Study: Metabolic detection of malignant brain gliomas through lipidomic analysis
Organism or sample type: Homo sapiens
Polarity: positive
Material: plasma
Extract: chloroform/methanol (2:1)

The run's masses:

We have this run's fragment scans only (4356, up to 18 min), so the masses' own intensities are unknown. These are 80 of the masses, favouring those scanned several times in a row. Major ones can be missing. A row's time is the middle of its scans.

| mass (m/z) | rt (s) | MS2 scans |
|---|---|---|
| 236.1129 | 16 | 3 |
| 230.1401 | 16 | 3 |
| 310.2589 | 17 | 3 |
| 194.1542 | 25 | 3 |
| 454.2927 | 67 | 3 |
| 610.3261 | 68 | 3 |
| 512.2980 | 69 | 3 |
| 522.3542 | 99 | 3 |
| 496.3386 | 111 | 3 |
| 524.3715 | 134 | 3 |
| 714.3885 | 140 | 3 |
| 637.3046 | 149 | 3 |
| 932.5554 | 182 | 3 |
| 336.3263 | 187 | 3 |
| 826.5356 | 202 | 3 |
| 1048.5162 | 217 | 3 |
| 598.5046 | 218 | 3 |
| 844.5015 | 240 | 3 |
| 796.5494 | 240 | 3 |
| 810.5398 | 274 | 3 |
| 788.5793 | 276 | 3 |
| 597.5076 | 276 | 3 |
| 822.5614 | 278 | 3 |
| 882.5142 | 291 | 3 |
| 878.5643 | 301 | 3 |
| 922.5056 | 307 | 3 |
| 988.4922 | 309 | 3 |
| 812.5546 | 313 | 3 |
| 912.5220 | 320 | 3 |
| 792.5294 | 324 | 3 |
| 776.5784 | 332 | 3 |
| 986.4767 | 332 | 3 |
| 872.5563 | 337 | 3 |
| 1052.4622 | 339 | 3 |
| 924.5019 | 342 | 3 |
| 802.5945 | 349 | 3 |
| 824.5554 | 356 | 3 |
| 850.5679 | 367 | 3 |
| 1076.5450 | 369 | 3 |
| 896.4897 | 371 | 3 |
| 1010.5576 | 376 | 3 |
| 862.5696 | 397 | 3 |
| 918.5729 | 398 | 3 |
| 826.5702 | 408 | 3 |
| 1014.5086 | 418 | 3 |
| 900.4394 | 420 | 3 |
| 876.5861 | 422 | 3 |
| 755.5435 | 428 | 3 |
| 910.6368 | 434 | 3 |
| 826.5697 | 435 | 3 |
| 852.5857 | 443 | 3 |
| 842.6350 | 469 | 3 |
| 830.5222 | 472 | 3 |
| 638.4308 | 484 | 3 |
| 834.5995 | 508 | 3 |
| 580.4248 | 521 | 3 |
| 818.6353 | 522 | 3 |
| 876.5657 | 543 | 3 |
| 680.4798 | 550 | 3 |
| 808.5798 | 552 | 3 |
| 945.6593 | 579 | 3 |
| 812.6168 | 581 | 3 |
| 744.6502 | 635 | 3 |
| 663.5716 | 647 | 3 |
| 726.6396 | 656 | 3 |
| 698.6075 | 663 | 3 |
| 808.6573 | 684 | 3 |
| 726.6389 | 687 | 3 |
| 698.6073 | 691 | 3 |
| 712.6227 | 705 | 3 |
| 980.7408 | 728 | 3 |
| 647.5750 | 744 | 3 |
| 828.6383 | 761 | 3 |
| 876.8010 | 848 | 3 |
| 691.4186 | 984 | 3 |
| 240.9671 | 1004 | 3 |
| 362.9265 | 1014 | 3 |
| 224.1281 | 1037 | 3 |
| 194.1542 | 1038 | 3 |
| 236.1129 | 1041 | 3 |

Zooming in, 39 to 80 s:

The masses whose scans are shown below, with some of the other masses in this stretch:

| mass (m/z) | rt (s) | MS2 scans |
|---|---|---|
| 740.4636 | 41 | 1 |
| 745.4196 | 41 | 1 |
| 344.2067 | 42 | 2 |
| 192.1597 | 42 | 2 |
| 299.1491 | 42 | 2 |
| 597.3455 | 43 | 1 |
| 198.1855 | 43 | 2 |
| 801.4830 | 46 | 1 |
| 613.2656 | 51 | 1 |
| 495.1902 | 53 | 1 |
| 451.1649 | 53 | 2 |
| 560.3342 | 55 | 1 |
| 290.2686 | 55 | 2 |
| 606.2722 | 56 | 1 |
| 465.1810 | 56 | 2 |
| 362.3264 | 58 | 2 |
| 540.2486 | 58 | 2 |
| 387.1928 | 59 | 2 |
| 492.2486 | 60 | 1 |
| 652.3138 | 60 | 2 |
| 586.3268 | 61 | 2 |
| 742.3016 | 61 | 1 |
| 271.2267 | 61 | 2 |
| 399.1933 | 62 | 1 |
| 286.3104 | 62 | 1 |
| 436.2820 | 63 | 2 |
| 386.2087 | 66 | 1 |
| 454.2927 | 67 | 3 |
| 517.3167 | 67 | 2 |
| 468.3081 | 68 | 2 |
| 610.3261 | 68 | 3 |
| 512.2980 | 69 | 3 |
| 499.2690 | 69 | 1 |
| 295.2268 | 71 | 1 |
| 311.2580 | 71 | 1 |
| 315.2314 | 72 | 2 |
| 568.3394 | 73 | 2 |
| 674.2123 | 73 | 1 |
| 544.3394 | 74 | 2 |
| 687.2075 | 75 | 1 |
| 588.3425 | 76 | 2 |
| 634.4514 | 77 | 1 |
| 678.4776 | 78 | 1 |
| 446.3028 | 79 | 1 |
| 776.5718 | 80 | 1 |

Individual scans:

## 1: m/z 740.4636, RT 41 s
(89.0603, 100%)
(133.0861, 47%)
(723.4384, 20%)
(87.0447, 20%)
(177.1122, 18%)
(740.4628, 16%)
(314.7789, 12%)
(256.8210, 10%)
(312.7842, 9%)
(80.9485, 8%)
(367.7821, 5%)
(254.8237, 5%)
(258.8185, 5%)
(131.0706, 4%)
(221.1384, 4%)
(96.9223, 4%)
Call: Likely HO-PEG16-OH, OCCOCCOCCOCCOCCOCCOCCOCCOCCOCCOCCOCCOCCOCCOCCOCCO (C32H66O17, [M+NH4]+). (p = 0.79).
Peak assignments: 87.0447: C4H7O2+; 89.0603: C4H9O2+ from *CCOCCO; 131.0706: C6H11O3+; 133.0861: C6H13O3+ from *CCOCCOCCO; 177.1122: C8H17O4+ from *CCOCCOCCOCCO; 221.1384: C10H21O5+ from *CCOCCOCCOCCOCCO; 723.4384: C32H67O17+ loss of NH3; 740.4628: precursor
Possible structures for C32H66O17 [M+NH4]+ (probability): 0.79 HO-PEG16-OH, OCCOCCOCCOCCOCCOCCOCCOCCOCCOCCOCCOCCOCCOCCOCCOCCO; 0.21 not listed

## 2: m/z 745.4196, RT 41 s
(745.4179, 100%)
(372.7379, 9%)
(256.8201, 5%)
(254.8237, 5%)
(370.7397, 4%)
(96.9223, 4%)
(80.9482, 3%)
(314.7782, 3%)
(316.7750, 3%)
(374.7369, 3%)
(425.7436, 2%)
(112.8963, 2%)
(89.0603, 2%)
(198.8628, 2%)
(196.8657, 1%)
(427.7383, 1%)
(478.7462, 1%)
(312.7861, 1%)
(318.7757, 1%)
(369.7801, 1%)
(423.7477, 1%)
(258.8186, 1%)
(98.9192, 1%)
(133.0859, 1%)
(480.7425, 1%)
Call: Elutes with scan 1, and together they fit one molecule, C32H66O17, as [M+NH4]+ there and [M+Na]+ here. So this ion is probably C32H66NaO17+.

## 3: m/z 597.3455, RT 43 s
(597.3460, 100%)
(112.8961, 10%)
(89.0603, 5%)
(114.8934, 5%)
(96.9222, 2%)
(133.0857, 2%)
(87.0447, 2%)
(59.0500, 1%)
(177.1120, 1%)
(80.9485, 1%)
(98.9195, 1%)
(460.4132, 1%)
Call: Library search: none. No formula scored well. Small ions: 89.0603 C4H9O2+, 87.0447 C4H7O2+, 59.0500 C3H7O+. Often a marker: 89.0603 (polyethylene glycol unit); isomers are possible.

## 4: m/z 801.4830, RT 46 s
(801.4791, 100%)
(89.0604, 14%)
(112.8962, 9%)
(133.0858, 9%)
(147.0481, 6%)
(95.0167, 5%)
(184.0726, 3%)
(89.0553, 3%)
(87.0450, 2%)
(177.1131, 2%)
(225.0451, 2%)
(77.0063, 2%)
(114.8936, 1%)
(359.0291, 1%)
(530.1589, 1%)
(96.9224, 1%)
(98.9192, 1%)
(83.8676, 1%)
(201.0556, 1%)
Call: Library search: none. No formula scored well. Small ions: 89.0604 C4H9O2+, 87.0450 C4H7O2+. Often a marker: 89.0604 (polyethylene glycol unit); isomers are possible.

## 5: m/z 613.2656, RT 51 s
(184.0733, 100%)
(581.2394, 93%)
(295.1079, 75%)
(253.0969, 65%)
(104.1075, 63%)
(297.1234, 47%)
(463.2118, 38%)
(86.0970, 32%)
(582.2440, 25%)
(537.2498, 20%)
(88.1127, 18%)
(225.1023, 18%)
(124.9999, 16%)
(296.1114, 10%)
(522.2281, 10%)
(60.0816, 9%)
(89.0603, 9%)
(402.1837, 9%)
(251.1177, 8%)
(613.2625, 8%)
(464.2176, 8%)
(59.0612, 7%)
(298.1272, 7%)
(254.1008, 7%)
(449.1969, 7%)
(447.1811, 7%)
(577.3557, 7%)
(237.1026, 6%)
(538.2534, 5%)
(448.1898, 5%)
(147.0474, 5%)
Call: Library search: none. No formula scored well. Neutral losses: CH4O to 581.2394. Small ions: 104.1075 C5H14NO+, 89.0603 C4H9O2+, 88.1127 C5H14N+, 86.0970 C5H12N+, 60.0816 C3H10N+, 59.0612 C2H7N2+. Often a marker: 104.1075 (choline); isomers are possible.

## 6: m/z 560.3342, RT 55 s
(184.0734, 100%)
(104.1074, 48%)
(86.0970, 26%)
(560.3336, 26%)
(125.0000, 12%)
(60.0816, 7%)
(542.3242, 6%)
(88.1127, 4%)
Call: C28H51NO8P+; most likely C28H50NO8P as [M+H]+. No structure assigned. (p = 0.98).
Peak assignments: 60.0816: C3H10N+; 86.0970: C5H12N+; 88.1127: C5H14N+; 104.1074: C5H14NO+; 125.0000: C2H6O4P+; 542.3242: C28H49NO7P+ loss of H2O; 560.3336: precursor

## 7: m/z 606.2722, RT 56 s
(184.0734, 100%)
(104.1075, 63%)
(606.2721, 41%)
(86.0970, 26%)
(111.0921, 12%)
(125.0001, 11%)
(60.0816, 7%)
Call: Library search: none. No formula scored well. Small ions: 111.0921 C6H11N2+, 104.1075 C5H14NO+, 86.0970 C5H12N+, 60.0816 C3H10N+. Often a marker: 104.1075 (choline); isomers are possible.

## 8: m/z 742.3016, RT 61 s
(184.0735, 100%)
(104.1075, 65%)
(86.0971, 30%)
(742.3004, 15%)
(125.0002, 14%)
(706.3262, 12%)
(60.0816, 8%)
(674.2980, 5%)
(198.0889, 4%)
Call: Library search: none. No formula scored well. Neutral losses: HCl to 706.3262. Small ions: 104.1075 C5H14NO+, 86.0971 C5H12N+, 60.0816 C3H10N+. Often a marker: 104.1075 (choline); isomers are possible.

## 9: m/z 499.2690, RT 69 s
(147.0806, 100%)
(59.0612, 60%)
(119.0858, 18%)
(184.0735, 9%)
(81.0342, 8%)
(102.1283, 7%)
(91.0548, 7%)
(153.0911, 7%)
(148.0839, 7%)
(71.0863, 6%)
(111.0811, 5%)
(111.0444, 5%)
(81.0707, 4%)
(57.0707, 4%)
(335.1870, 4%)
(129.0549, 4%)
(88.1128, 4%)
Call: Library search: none. No formula scored well. Small ions: 119.0858 C9H11+, 102.1283 C6H16N+, 91.0548 C7H7+, 71.0863 C5H11+, 59.0612 C2H7N2+.

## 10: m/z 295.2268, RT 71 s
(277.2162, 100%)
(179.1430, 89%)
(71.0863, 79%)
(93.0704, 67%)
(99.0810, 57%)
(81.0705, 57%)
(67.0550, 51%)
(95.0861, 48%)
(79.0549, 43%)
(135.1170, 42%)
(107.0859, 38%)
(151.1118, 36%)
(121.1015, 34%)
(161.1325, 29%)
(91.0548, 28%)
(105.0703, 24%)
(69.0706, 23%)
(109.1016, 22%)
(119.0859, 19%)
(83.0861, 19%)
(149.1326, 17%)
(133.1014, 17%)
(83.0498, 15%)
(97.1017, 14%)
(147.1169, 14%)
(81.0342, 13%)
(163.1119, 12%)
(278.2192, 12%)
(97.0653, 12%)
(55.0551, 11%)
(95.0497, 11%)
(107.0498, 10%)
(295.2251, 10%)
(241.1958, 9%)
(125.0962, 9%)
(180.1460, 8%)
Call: The ion is C18H31O3+. (p = 1.00). Class: Fatty Acyls.
Peak assignments: 55.0551: C4H7+; 67.0550: C5H7+; 69.0706: C5H9+; 71.0863: C5H11+; 79.0549: C6H7+; 81.0342: C5H5O+; 81.0705: C6H9+; 83.0498: C5H7O+; 83.0861: C6H11+; 91.0548: C7H7+; 93.0704: C7H9+; 95.0497: C6H7O+; 95.0861: C7H11+; 97.0653: C6H9O+ loss of C12H22O2; 97.1017: C7H13+ loss of C11H18O3; 99.0810: C6H11O+ loss of C12H20O2; 105.0703: C8H9+ loss of C10H22O3; 107.0498: C7H7O+ loss of C11H24O2; 107.0859: C8H11+ loss of C10H20O3; 109.1016: C8H13+ loss of C10H18O3; 119.0859: C9H11+ loss of C9H20O3; 121.1015: C9H13+ loss of C9H18O3; 125.0962: C8H13O+ loss of C10H18O2; 133.1014: C10H13+ loss of C8H18O3; 135.1170: C10H15+ loss of C8H16O3; 147.1169: C11H15+ loss of C7H16O3; 149.1326: C11H17+ loss of C7H14O3; 151.1118: C10H15O+ loss of C8H16O2; 161.1325: C12H17+ loss of C6H14O3; 163.1119: C11H15O+ loss of C7H16O2; 179.1430: C12H19O+ loss of C6H12O2; 241.1958: C18H25+ loss of 3 H2O; 277.2162: C18H29O2+ loss of H2O; 295.2251: precursor

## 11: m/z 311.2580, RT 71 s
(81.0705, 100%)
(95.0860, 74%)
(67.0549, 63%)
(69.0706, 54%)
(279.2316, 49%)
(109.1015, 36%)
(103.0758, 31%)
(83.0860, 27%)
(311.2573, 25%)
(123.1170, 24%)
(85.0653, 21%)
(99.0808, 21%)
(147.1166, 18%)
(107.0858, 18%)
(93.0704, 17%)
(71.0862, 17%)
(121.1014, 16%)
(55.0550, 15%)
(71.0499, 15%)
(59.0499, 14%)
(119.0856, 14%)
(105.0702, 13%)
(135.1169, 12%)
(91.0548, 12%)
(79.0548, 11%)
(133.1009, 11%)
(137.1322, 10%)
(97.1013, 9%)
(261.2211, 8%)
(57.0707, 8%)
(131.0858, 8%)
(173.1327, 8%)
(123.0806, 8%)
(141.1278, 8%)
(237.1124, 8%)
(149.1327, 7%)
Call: The ion is C19H35O3+. (p = 0.99).
Peak assignments: 55.0550: C4H7+; 57.0707: C4H9+; 59.0499: C3H7O+; 67.0549: C5H7+; 69.0706: C5H9+; 71.0499: C4H7O+; 71.0862: C5H11+; 79.0548: C6H7+; 81.0705: C6H9+; 83.0860: C6H11+; 85.0653: C5H9O+; 91.0548: C7H7+; 93.0704: C7H9+; 95.0860: C7H11+; 97.1013: C7H13+; 99.0808: C6H11O+; 103.0758: C5H11O2+; 105.0702: C8H9+; 107.0858: C8H11+; 109.1015: C8H13+; 119.0856: C9H11+; 121.1014: C9H13+ loss of C10H22O3; 123.0806: C8H11O+ loss of C11H24O2; 123.1170: C9H15+ loss of C10H20O3; 131.0858: C10H11+; 133.1009: C10H13+; 135.1169: C10H15+ loss of C9H20O3; 137.1322: C10H17+ loss of C9H18O3; 141.1278: C9H17O+ loss of C10H18O2; 147.1166: C11H15+; 149.1327: C11H17+ loss of C8H18O3; 261.2211: C18H29O+; 279.2316: C18H31O2+ loss of CH4O; 311.2573: precursor

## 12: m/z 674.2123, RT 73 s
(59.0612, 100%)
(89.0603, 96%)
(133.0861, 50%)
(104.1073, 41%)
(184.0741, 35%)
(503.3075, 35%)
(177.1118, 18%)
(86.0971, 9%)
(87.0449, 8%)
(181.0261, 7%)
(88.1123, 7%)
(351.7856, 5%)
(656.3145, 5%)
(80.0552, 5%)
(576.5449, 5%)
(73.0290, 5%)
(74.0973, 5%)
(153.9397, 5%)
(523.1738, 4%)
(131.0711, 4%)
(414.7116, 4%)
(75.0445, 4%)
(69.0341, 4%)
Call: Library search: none. No formula scored well. Small ions: 104.1073 C5H14NO+, 89.0603 C4H9O2+, 88.1123 C5H14N+, 87.0449 C4H7O2+, 86.0971 C5H12N+, 59.0612 C2H7N2+. Often a marker: 104.1073 (choline), 89.0603 (polyethylene glycol unit); isomers are possible.

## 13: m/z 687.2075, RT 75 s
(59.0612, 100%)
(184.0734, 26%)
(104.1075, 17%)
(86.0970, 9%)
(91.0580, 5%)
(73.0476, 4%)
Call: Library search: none. No formula scored well. Small ions: 104.1075 C5H14NO+, 86.0970 C5H12N+, 59.0612 C2H7N2+. Often a marker: 104.1075 (choline); isomers are possible.

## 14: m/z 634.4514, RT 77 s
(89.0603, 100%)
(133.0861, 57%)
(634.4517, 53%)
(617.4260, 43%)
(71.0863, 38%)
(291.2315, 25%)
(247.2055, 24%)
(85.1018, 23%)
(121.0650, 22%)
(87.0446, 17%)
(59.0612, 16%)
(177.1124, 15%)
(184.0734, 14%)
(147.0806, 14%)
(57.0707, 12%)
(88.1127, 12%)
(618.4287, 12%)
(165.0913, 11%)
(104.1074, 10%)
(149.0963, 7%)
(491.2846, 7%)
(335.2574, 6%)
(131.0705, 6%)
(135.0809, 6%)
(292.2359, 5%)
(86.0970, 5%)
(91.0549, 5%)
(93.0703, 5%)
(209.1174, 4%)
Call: The ion is C33H64NO10+. (p = 1.00).
Peak assignments: 57.0707: C4H9+; 71.0863: C5H11+; 85.1018: C6H13+; 87.0446: C4H7O2+; 89.0603: C4H9O2+; 91.0549: C7H7+; 93.0703: C7H9+; 121.0650: C8H9O+; 131.0705: C6H11O3+; 133.0861: C6H13O3+; 135.0809: C9H11O+; 147.0806: C10H11O+; 149.0963: C10H13O+; 165.0913: C10H13O2+; 177.1124: C8H17O4+; 209.1174: C12H17O3+; 247.2055: C17H27O+; 291.2315: C19H31O2+; 335.2574: C21H35O3+; 491.2846: C24H43O10+ loss of C9H21N; 617.4260: C33H61O10+ loss of NH3; 634.4517: precursor

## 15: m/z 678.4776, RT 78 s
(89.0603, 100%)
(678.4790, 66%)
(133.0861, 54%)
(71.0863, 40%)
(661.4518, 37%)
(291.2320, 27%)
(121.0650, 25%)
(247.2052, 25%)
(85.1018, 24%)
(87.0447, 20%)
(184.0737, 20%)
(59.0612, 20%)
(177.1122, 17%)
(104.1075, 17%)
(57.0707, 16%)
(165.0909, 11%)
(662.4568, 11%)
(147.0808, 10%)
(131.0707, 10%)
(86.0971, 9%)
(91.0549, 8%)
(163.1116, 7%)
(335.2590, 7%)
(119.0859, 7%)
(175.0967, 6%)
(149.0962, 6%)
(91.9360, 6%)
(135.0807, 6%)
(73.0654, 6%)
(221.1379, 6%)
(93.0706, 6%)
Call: The ion is C35H68NO11+. (p = 0.99).
Peak assignments: 57.0707: C4H9+; 71.0863: C5H11+; 73.0654: C4H9O+; 85.1018: C6H13+; 87.0447: C4H7O2+; 89.0603: C4H9O2+; 91.0549: C7H7+; 93.0706: C7H9+; 119.0859: C9H11+; 121.0650: C8H9O+; 131.0707: C6H11O3+; 133.0861: C6H13O3+; 135.0807: C9H11O+; 147.0808: C10H11O+; 149.0962: C10H13O+; 163.1116: C11H15O+; 165.0909: C10H13O2+; 175.0967: C8H15O4+; 177.1122: C8H17O4+; 221.1379: C10H21O5+; 247.2052: C17H27O+; 291.2320: C19H31O2+; 335.2590: C21H35O3+; 661.4518: C35H65O11+ loss of NH3; 678.4790: precursor

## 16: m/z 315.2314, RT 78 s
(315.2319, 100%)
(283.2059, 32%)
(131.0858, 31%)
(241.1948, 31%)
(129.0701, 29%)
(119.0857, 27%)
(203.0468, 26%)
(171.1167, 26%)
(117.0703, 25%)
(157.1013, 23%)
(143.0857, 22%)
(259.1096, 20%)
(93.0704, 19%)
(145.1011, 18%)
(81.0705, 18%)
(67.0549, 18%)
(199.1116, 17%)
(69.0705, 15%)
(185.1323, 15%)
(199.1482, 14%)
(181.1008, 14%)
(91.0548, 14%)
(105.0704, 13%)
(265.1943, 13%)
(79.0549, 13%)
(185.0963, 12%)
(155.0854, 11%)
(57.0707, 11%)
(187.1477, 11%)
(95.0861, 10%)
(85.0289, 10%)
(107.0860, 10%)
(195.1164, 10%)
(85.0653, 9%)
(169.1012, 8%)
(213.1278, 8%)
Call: The ion is C21H31O2+. (p = 1.00).
Peak assignments: 57.0707: C4H9+; 67.0549: C5H7+; 69.0705: C5H9+; 79.0549: C6H7+; 81.0705: C6H9+; 85.0289: C4H5O2+; 85.0653: C5H9O+; 91.0548: C7H7+; 93.0704: C7H9+; 95.0861: C7H11+; 105.0704: C8H9+; 107.0860: C8H11+; 117.0703: C9H9+ loss of C12H22O2; 119.0857: C9H11+ loss of C12H20O2; 129.0701: C10H9+ loss of C11H22O2; 131.0858: C10H11+ loss of C11H20O2; 143.0857: C11H11+ loss of C10H20O2; 145.1011: C11H13+ loss of C10H18O2; 155.0854: C12H11+ loss of C9H20O2; 157.1013: C12H13+ loss of C9H18O2; 169.1012: C13H13+ loss of C8H18O2; 171.1167: C13H15+ loss of C8H16O2; 185.0963: C13H13O+ loss of C8H18O; 185.1323: C14H17+ loss of C7H14O2; 187.1477: C14H19+ loss of C7H12O2; 199.1116: C14H15O+ loss of C7H16O; 199.1482: C15H19+ loss of C6H12O2; 213.1278: C15H17O+ loss of C6H14O; 241.1948: C18H25+ loss of C3H6O2; 265.1943: C20H25+; 283.2059: C20H27O+ loss of CH4O; 315.2319: precursor

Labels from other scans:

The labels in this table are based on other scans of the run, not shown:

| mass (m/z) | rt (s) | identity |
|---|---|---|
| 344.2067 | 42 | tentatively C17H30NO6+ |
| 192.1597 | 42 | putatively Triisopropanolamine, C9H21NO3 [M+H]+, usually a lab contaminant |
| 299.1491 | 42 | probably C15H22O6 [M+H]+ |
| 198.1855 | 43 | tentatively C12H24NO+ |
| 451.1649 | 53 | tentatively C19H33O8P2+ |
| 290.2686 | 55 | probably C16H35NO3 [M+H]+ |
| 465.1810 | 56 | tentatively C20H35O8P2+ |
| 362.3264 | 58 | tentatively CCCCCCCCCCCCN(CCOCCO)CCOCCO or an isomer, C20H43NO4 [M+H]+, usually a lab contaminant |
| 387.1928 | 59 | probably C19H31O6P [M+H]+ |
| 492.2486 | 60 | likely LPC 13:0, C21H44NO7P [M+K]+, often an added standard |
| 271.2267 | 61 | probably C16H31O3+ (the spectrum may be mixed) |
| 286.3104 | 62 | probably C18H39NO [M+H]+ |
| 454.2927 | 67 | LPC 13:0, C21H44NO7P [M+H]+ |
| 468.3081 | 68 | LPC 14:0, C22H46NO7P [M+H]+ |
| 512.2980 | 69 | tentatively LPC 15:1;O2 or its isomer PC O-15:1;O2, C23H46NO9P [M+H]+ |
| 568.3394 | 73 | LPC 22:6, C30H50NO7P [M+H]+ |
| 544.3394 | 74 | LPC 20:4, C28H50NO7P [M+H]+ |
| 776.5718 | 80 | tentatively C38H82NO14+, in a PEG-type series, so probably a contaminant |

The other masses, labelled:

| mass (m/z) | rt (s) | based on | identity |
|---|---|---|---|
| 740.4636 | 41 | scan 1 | likely HO-PEG16-OH, C32H66O17 [M+NH4]+, usually a lab contaminant |
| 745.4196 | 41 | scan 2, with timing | probably [M+Na]+ of the molecule that gives 740.4636 (likely HO-PEG16-OH), usually a lab contaminant |
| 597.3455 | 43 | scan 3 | no label |
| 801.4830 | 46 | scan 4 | no label |
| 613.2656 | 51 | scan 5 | no label |
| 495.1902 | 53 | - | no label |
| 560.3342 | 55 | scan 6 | probably C28H50NO8P [M+H]+ |
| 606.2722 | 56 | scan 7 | no label |
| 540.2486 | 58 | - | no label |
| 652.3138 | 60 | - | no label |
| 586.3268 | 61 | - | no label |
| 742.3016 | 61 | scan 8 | no label |
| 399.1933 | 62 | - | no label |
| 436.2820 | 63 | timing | probably [M+H-H2O]+ of the molecule that gives 454.2927 (LPC 13:0) |
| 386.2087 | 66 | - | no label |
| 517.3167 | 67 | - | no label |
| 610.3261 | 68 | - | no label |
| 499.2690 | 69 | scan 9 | no label |
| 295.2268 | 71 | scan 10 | C18H31O3+ |
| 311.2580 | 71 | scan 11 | C19H35O3+ |
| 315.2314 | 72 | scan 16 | C21H31O2+ |
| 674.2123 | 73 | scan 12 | no label |
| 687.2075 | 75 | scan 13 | no label |
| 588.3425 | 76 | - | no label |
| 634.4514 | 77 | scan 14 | C33H64NO10+ |
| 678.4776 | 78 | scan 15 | C35H68NO11+ |
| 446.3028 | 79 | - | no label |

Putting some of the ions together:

- At 41 s, 2 masses probably come from one molecule, likely HO-PEG16-OH (C32H66O17), usually a lab contaminant: 740.4636 [M+NH4]+ and 745.4196 [M+Na]+.
- At 67 s, 2 masses probably come from one molecule, LPC 13:0 (C21H44NO7P): 454.2927 [M+H]+ and 436.2820 [M+H-H2O]+.